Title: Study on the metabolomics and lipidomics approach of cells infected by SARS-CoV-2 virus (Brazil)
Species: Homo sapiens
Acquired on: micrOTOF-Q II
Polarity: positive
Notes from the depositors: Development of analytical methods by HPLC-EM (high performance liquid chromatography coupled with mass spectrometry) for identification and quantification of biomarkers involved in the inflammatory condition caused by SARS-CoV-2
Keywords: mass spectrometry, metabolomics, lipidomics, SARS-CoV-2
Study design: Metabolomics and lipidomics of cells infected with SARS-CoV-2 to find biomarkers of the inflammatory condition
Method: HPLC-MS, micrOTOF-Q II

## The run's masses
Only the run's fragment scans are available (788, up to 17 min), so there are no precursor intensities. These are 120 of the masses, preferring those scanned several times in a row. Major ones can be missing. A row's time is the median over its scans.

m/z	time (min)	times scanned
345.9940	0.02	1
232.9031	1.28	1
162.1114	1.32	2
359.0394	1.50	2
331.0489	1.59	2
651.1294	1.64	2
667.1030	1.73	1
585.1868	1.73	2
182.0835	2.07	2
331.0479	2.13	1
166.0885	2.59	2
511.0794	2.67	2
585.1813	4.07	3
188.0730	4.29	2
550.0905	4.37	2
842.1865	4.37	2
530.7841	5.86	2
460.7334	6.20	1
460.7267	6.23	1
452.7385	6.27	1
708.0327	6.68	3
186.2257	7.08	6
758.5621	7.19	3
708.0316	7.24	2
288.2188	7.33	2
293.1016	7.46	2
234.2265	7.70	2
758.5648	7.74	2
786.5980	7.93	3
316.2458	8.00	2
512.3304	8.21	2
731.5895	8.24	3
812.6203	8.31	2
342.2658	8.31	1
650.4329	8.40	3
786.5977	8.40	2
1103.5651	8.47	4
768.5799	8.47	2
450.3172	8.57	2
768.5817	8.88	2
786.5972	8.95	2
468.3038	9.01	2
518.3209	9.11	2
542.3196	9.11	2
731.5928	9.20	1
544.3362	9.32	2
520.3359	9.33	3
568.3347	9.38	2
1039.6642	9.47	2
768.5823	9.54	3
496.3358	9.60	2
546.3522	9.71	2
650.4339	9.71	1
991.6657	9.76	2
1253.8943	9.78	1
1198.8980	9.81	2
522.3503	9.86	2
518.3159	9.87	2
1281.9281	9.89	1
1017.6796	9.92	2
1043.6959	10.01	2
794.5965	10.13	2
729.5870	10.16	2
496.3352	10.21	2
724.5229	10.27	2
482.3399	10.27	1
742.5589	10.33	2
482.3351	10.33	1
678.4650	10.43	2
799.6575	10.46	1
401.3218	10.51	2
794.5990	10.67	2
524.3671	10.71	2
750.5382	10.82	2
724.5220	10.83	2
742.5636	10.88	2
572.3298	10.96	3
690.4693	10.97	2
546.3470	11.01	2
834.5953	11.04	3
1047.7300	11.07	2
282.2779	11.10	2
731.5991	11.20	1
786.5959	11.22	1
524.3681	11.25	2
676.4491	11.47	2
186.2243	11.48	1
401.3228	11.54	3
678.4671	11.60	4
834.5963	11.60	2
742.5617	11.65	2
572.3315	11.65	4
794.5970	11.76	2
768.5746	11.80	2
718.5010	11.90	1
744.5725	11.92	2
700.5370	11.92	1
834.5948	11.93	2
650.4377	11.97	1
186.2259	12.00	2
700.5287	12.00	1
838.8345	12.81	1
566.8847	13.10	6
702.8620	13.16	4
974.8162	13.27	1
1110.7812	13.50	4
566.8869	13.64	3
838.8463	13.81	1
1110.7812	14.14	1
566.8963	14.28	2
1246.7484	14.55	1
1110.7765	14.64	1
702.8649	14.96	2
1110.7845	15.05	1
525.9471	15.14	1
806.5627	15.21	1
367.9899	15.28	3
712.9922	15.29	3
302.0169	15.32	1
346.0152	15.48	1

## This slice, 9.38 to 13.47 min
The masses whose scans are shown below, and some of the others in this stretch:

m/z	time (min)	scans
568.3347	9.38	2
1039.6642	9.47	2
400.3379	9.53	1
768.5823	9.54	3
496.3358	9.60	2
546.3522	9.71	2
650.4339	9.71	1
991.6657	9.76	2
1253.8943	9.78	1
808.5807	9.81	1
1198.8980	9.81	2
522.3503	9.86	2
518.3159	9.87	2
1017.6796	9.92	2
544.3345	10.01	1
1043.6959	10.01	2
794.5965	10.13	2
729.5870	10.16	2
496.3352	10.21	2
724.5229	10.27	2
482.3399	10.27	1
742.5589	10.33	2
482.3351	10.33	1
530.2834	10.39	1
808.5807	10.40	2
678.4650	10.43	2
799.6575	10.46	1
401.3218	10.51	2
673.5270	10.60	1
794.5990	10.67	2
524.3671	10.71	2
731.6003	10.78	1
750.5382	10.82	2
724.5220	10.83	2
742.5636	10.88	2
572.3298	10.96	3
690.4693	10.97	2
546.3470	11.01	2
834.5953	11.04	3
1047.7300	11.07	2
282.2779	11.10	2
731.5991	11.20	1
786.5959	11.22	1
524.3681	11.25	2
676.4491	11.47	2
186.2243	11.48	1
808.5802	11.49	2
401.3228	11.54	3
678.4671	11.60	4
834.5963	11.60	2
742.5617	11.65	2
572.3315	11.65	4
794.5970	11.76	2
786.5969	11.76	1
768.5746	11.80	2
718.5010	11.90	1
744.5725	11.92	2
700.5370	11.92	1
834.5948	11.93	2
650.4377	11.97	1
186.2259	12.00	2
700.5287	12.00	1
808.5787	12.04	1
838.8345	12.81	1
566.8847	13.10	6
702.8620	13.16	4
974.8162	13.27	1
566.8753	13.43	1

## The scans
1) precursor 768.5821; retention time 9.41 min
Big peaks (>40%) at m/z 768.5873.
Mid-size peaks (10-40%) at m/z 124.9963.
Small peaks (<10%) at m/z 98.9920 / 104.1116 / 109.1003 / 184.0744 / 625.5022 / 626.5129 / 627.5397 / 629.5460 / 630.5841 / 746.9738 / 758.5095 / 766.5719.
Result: Best ion formula, uncertain: C44H83NO7P+.

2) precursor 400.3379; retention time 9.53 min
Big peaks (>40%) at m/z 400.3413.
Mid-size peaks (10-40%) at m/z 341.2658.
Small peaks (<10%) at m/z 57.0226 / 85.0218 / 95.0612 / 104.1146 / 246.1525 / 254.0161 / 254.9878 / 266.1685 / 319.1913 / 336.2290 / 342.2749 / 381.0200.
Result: The ion is C23H46NO4+. Estimated probability 0.95. Likely class: Fatty Acyls.
Annotated peaks:
- 341.2658 C20H37O4+ (C3H9N lost)
- 400.3413 C23H46NO4+ precursor

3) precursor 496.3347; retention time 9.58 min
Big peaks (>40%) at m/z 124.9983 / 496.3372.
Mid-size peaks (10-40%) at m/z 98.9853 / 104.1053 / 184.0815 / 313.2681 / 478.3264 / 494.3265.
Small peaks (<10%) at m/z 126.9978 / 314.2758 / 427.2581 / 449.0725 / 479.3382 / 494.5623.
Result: The ion is C24H51NO7P+. Estimated probability 0.97. Likely class: Glycerophospholipids.
Annotated peaks:
- 104.1053 C5H14NO+
- 124.9983 C2H6O4P+
- 478.3264 C24H49NO6P+ (H2O lost)
- 496.3372 C24H51NO7P+ precursor

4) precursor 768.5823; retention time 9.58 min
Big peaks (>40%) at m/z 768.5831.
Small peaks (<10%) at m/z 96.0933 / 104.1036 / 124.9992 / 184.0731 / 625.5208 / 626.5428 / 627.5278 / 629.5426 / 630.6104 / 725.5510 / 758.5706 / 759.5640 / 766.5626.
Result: Lipid: PC O-36:4 (C44H82NO7P, [M+H]+).
Annotated peaks:
- 124.9992 C2H6O4P+
- 184.0731 C5H15NO4P+
- 625.5208 C41H69O4+
- 768.5831 C44H83NO7P+ precursor

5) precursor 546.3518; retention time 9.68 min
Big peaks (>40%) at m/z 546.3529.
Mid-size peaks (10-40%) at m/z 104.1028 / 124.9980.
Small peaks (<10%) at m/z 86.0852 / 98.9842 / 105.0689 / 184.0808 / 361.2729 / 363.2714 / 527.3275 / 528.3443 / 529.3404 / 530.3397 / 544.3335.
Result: The ion is C28H53NO7P+.

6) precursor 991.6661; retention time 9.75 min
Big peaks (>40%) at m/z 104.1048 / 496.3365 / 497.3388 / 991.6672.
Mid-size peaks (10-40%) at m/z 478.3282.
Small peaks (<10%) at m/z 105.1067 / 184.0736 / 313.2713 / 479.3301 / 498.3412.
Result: The ion is C48H101N2O14P2+. Estimated probability 0.98. Likely class: Glycerophospholipids.
Annotated peaks:
- 313.2713 C19H37O3+
- 991.6672 C48H101N2O14P2+ precursor

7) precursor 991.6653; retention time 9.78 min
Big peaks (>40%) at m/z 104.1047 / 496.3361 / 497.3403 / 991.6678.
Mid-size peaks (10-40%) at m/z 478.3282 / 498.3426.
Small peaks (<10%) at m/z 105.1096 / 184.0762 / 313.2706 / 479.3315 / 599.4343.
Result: The ion is C48H101N2O14P2+. Estimated probability 0.98. Likely class: Glycerophospholipids.

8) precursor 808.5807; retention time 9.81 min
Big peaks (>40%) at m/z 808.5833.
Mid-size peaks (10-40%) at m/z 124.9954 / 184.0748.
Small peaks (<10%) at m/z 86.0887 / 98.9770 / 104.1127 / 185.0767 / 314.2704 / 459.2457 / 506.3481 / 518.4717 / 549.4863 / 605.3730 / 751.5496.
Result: Best ion formula, uncertain: C46H83NO8P+.

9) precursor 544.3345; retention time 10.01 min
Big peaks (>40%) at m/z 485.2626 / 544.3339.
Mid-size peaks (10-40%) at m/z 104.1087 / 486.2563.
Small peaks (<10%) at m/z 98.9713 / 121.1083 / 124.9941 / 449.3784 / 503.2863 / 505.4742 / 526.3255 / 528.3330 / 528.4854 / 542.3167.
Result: Tentatively the lipid LPC 18:1 (C26H52NO7P, [M+Na]+). Estimated probability 0.63.
Annotated peaks:
- 485.2626 C23H43NaO7P+ (C3H9N lost)
- 486.2563 C22H42NNaO7P+ (C4H10 lost)
- 526.3255 C26H50NNaO6P+ (H2O lost)
- 544.3339 C26H52NNaO7P+ precursor

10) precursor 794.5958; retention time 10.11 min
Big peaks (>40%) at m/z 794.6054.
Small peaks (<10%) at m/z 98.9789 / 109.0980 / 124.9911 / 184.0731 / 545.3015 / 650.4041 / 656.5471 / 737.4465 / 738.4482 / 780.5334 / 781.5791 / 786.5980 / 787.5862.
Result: Lipid: PC O-38:5 (C46H84NO7P, [M+H]+). Only the total of carbons and double bonds is known.
Annotated peaks:
- 184.0731 C5H15NO4P+
- 794.6054 C46H85NO7P+ precursor

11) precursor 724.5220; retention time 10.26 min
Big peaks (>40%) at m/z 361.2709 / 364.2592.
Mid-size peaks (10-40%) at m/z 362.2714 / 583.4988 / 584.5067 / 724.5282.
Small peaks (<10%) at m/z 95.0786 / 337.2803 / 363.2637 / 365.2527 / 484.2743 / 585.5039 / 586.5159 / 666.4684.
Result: Tentatively the lipid PE O-36:5 (C41H74NO7P, [M+H]+). Estimated probability 0.50.
Annotated peaks:
- 361.2709 C23H37O3+
- 586.5159 C38H68NO3+
- 724.5282 C41H75NO7P+ precursor

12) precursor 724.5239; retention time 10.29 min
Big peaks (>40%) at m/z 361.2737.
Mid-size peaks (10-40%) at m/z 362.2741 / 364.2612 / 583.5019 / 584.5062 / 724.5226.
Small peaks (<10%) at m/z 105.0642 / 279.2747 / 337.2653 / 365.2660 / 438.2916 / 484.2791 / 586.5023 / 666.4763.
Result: Likely formula C41H74NO7P ([M+H]+, ion C41H75NO7P+). Estimated probability 0.93. Likely class: Glycerophospholipids.
Annotated peaks:
- 361.2737 C23H37O3+
- 484.2791 C25H43NO6P+
- 583.5019 C39H67O3+
- 724.5226 C41H75NO7P+ precursor

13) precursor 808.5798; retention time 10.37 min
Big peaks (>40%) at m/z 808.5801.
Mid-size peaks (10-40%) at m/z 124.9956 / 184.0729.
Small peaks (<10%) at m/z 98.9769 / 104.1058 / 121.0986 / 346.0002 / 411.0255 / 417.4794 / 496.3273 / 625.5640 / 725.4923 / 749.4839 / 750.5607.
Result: Level 3: PC 38:5 | C46H82NO8P | [M+H]+.
Annotated peaks:
- 104.1058 C5H14NO+
- 184.0729 C5H15NO4P+
- 625.5640 C39H78O3P+
- 808.5801 C46H83NO8P+ precursor

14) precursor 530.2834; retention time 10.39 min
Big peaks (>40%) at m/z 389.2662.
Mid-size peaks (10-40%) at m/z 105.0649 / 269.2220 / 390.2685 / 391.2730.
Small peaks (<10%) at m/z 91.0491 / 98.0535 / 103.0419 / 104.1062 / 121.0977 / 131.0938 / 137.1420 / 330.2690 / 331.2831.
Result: The ion is C26H45NO8P+. Estimated probability 0.99. Likely class: Glycerophospholipids.
Annotated peaks:
- 331.2831 C19H39O4+
- 389.2662 C24H37O4+

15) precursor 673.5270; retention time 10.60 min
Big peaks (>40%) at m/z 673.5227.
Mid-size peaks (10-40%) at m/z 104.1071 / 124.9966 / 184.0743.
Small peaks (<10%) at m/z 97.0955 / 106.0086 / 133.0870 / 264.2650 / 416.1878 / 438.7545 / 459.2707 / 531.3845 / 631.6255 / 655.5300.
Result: Best ion formula, uncertain: C37H74N2O6P+. A better scan would help confirm this. Estimated probability 0.87.
Annotated peaks:
- 104.1071 C5H14NO+
- 124.9966 C4HN2O3+
- 459.2707 C23H42NO6P+•
- 673.5227 C37H74N2O6P+ precursor

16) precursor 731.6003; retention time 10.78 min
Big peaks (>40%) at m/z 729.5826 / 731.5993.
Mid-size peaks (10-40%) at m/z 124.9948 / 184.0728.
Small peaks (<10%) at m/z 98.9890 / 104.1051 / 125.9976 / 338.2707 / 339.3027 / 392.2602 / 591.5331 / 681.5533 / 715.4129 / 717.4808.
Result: Level 3: SM 36:1;O2 | C41H83N2O6P | [M+H]+.
Annotated peaks:
- 184.0728 C5H15NO4P+
- 339.3027 C25H39+
- 731.5993 C41H84N2O6P+ precursor

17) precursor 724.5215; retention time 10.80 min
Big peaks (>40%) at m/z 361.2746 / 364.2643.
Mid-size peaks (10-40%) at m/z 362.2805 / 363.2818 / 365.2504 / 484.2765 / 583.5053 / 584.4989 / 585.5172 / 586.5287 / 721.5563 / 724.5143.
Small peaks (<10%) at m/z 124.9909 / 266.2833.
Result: Likely formula C41H74NO7P ([M+H]+, ion C41H75NO7P+). Estimated probability 0.99. Likely class: Glycerophospholipids.
Annotated peaks:
- 266.2833 C18H36N+
- 364.2643 C25H34NO+
- 484.2765 C25H43NO6P+
- 583.5053 C39H67O3+
- 584.4989 C38H66NO3+

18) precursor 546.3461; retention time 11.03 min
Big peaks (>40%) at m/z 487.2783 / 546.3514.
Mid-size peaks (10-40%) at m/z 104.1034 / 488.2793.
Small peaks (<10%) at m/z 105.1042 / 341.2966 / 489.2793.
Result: Likely the lipid LPC 18:0 (C26H54NO7P, [M+Na]+). A better scan would help confirm this. Estimated probability 0.76.
Annotated peaks:
- 487.2783 C23H45NaO7P+ (C3H9N lost)
- 546.3514 C26H54NNaO7P+ precursor

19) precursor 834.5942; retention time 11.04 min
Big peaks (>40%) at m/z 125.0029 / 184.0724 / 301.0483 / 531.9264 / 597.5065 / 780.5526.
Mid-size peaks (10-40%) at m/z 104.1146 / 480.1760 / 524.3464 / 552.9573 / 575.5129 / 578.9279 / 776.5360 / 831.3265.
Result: [M+H]+ of PC 40:6, C48H84NO8P (rule-based lipid annotation). Sum composition; the individual chains are not resolved.
Annotated peaks:
- 184.0724 C5H15NO4P+
- 524.3464 C29H51NO5P+
- 776.5360 C45H77O8P+•
- 780.5526 C44H79NO8P+ (C4H6 lost)

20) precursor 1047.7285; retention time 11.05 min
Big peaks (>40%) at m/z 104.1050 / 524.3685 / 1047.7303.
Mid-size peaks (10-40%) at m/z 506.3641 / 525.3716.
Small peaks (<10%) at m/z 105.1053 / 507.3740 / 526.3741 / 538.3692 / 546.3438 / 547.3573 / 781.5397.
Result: Elutes with scan 18, and together they fit one molecule, C26H54NO7P, as [M+Na]+ there and [2M+H]+ here. That would make the ion C52H109N2O14P2+.

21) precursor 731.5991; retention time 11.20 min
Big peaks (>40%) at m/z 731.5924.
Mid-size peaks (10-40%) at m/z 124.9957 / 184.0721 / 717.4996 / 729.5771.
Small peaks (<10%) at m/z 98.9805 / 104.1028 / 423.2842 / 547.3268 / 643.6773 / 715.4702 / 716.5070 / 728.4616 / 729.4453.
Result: Level 3: SM 36:1;O2 | C41H83N2O6P | [M+H]+. Only the total of carbons and double bonds is known.
Annotated peaks:
- 184.0721 C5H15NO4P+
- 423.2842 C21H44O6P+

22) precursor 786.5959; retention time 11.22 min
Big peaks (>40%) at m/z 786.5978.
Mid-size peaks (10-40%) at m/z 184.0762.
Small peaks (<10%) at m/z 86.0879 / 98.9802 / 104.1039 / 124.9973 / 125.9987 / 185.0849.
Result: The ion is C44H85NO8P+. Estimated probability 1.00. Likely class: Glycerophospholipids.
Annotated peaks:
- 184.0762 C12H10NO+
- 786.5978 C44H85NO8P+ precursor

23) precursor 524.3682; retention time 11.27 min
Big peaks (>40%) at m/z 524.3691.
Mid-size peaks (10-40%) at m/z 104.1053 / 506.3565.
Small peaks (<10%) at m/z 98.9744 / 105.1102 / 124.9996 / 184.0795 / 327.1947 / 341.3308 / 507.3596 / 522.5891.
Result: The ion is C26H55NO7P+. Estimated probability 0.99. Likely class: Glycerophospholipids.
Annotated peaks:
- 104.1053 C5H14NO+
- 124.9996 C2H6O4P+
- 506.3565 C26H53NO6P+ (H2O lost)
- 524.3691 C26H55NO7P+ precursor

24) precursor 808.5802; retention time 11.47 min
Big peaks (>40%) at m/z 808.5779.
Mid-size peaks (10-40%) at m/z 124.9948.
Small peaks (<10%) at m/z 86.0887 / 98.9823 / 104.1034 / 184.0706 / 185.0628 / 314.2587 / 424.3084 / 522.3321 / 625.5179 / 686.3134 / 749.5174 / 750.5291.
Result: Level 3: PC 38:5 | C46H82NO8P | [M+H]+.
Annotated peaks:
- 522.3321 C29H49NO5P+
- 808.5779 C46H83NO8P+ precursor

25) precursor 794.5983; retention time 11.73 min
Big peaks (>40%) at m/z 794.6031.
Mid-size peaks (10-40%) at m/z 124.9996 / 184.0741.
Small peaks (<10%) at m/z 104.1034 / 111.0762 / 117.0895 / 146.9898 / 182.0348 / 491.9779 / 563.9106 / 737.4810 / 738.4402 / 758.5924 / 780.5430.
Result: Level 3: PC O-38:5 | C46H84NO7P | [M+H]+. Sum composition; the individual chains are not resolved.
Annotated peaks:
- 117.0895 C6H13O2+
- 124.9996 C2H6O4P+
- 794.6031 C46H85NO7P+ precursor

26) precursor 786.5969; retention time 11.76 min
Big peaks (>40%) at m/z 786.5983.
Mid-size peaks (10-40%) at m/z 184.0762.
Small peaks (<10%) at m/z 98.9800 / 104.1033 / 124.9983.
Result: The ion is C44H85NO8P+. Estimated probability 1.00. Likely class: Glycerophospholipids.
Annotated peaks:
- 124.9983 C2H6O4P+
- 184.0762 C12H10NO+
- 786.5983 C44H85NO8P+ precursor

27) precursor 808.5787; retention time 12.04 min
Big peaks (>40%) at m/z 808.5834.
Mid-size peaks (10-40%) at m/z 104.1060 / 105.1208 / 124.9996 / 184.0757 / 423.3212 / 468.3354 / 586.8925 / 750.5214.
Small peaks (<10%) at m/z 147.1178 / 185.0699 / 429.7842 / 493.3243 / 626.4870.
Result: Best ion formula, uncertain: C46H83NO8P+. Estimated probability 0.84. Likely class: Glycerophospholipids.
Annotated peaks:
- 104.1060 C5H14NO+
- 124.9996 C2H6O4P+
- 184.0757 C12H10NO+
- 468.3354 C27H49O4P+•
- 493.3243 C25H50O7P+
- 750.5214 C43H75O8P+•
- 808.5834 C46H83NO8P+ precursor

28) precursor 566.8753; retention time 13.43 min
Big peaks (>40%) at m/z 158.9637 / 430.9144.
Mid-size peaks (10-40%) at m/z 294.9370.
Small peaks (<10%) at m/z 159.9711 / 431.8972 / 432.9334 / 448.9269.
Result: Likely inorganic or metal-containing ion. Estimated probability 0.80.

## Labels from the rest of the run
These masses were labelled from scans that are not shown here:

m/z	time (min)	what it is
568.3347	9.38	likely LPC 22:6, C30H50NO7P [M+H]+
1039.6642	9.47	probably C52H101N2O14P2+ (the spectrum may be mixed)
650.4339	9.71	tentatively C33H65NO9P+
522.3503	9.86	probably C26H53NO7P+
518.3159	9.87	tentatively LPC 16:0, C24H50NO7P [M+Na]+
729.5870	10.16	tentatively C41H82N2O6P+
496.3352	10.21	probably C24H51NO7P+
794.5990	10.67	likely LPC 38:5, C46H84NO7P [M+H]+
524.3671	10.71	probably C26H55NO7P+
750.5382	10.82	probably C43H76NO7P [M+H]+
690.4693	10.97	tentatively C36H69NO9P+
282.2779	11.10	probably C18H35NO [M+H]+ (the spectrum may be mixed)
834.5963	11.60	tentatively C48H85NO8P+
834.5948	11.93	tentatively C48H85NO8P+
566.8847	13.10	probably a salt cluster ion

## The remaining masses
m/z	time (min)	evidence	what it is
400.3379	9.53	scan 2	C23H46NO4+
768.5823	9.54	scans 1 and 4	PC O-36:4, C44H82NO7P [M+H]+
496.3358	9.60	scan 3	C24H51NO7P+
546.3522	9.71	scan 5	probably C28H53NO7P+
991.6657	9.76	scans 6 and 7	C48H101N2O14P2+
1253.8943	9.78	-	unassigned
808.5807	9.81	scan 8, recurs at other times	tentatively C46H83NO8P+ (perhaps background, or a peak's tail)
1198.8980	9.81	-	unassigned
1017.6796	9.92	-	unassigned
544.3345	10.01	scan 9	tentatively LPC 18:1, C26H52NO7P [M+Na]+
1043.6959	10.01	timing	probably [2M+H]+ of the molecule that gives 544.3345 (tentatively LPC 18:1)
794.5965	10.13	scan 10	PC O-38:5, C46H84NO7P [M+H]+
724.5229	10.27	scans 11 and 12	tentatively PE O-36:5, C41H74NO7P [M+H]+
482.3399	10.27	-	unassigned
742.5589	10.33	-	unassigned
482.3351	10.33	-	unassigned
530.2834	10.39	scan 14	C26H45NO8P+
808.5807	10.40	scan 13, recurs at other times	PC 38:5, C46H82NO8P [M+H]+ (perhaps background, or a peak's tail)
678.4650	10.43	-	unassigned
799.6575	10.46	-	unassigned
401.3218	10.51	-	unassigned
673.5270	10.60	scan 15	tentatively C37H74N2O6P+
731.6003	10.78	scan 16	SM 36:1;O2, C41H83N2O6P [M+H]+
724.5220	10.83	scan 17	probably C41H74NO7P [M+H]+
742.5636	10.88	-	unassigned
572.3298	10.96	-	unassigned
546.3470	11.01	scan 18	likely LPC 18:0, C26H54NO7P [M+Na]+
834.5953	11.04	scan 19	PC 40:6, C48H84NO8P [M+H]+
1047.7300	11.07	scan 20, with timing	probably [2M+H]+ of the molecule that gives 546.3470 (likely LPC 18:0)
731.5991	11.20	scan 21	SM 36:1;O2, C41H83N2O6P [M+H]+
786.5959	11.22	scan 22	C44H85NO8P+
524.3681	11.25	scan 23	C26H55NO7P+
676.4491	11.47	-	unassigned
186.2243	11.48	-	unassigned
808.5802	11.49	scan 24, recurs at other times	PC 38:5, C46H82NO8P [M+H]+ (perhaps background, or a peak's tail)
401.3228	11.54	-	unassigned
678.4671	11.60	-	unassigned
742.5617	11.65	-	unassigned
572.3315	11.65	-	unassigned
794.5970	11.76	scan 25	PC O-38:5, C46H84NO7P [M+H]+
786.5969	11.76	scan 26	C44H85NO8P+
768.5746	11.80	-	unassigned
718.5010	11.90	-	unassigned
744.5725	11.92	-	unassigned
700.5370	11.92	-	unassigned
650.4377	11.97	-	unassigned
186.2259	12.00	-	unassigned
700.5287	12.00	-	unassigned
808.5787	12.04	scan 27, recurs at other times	tentatively C46H83NO8P+ (perhaps background, or a peak's tail)
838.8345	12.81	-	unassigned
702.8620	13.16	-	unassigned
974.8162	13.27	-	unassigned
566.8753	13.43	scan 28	probably an inorganic or metal-containing ion

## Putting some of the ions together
- At 10.01 min, 2 masses probably come from one molecule, tentatively LPC 18:1 (C26H52NO7P): 544.3345 [M+Na]+ and 1043.6959 [2M+H]+.
- At 11.01 min, 2 masses probably come from one molecule, likely LPC 18:0 (C26H54NO7P): 546.3470 [M+Na]+ and 1047.7300 [2M+H]+.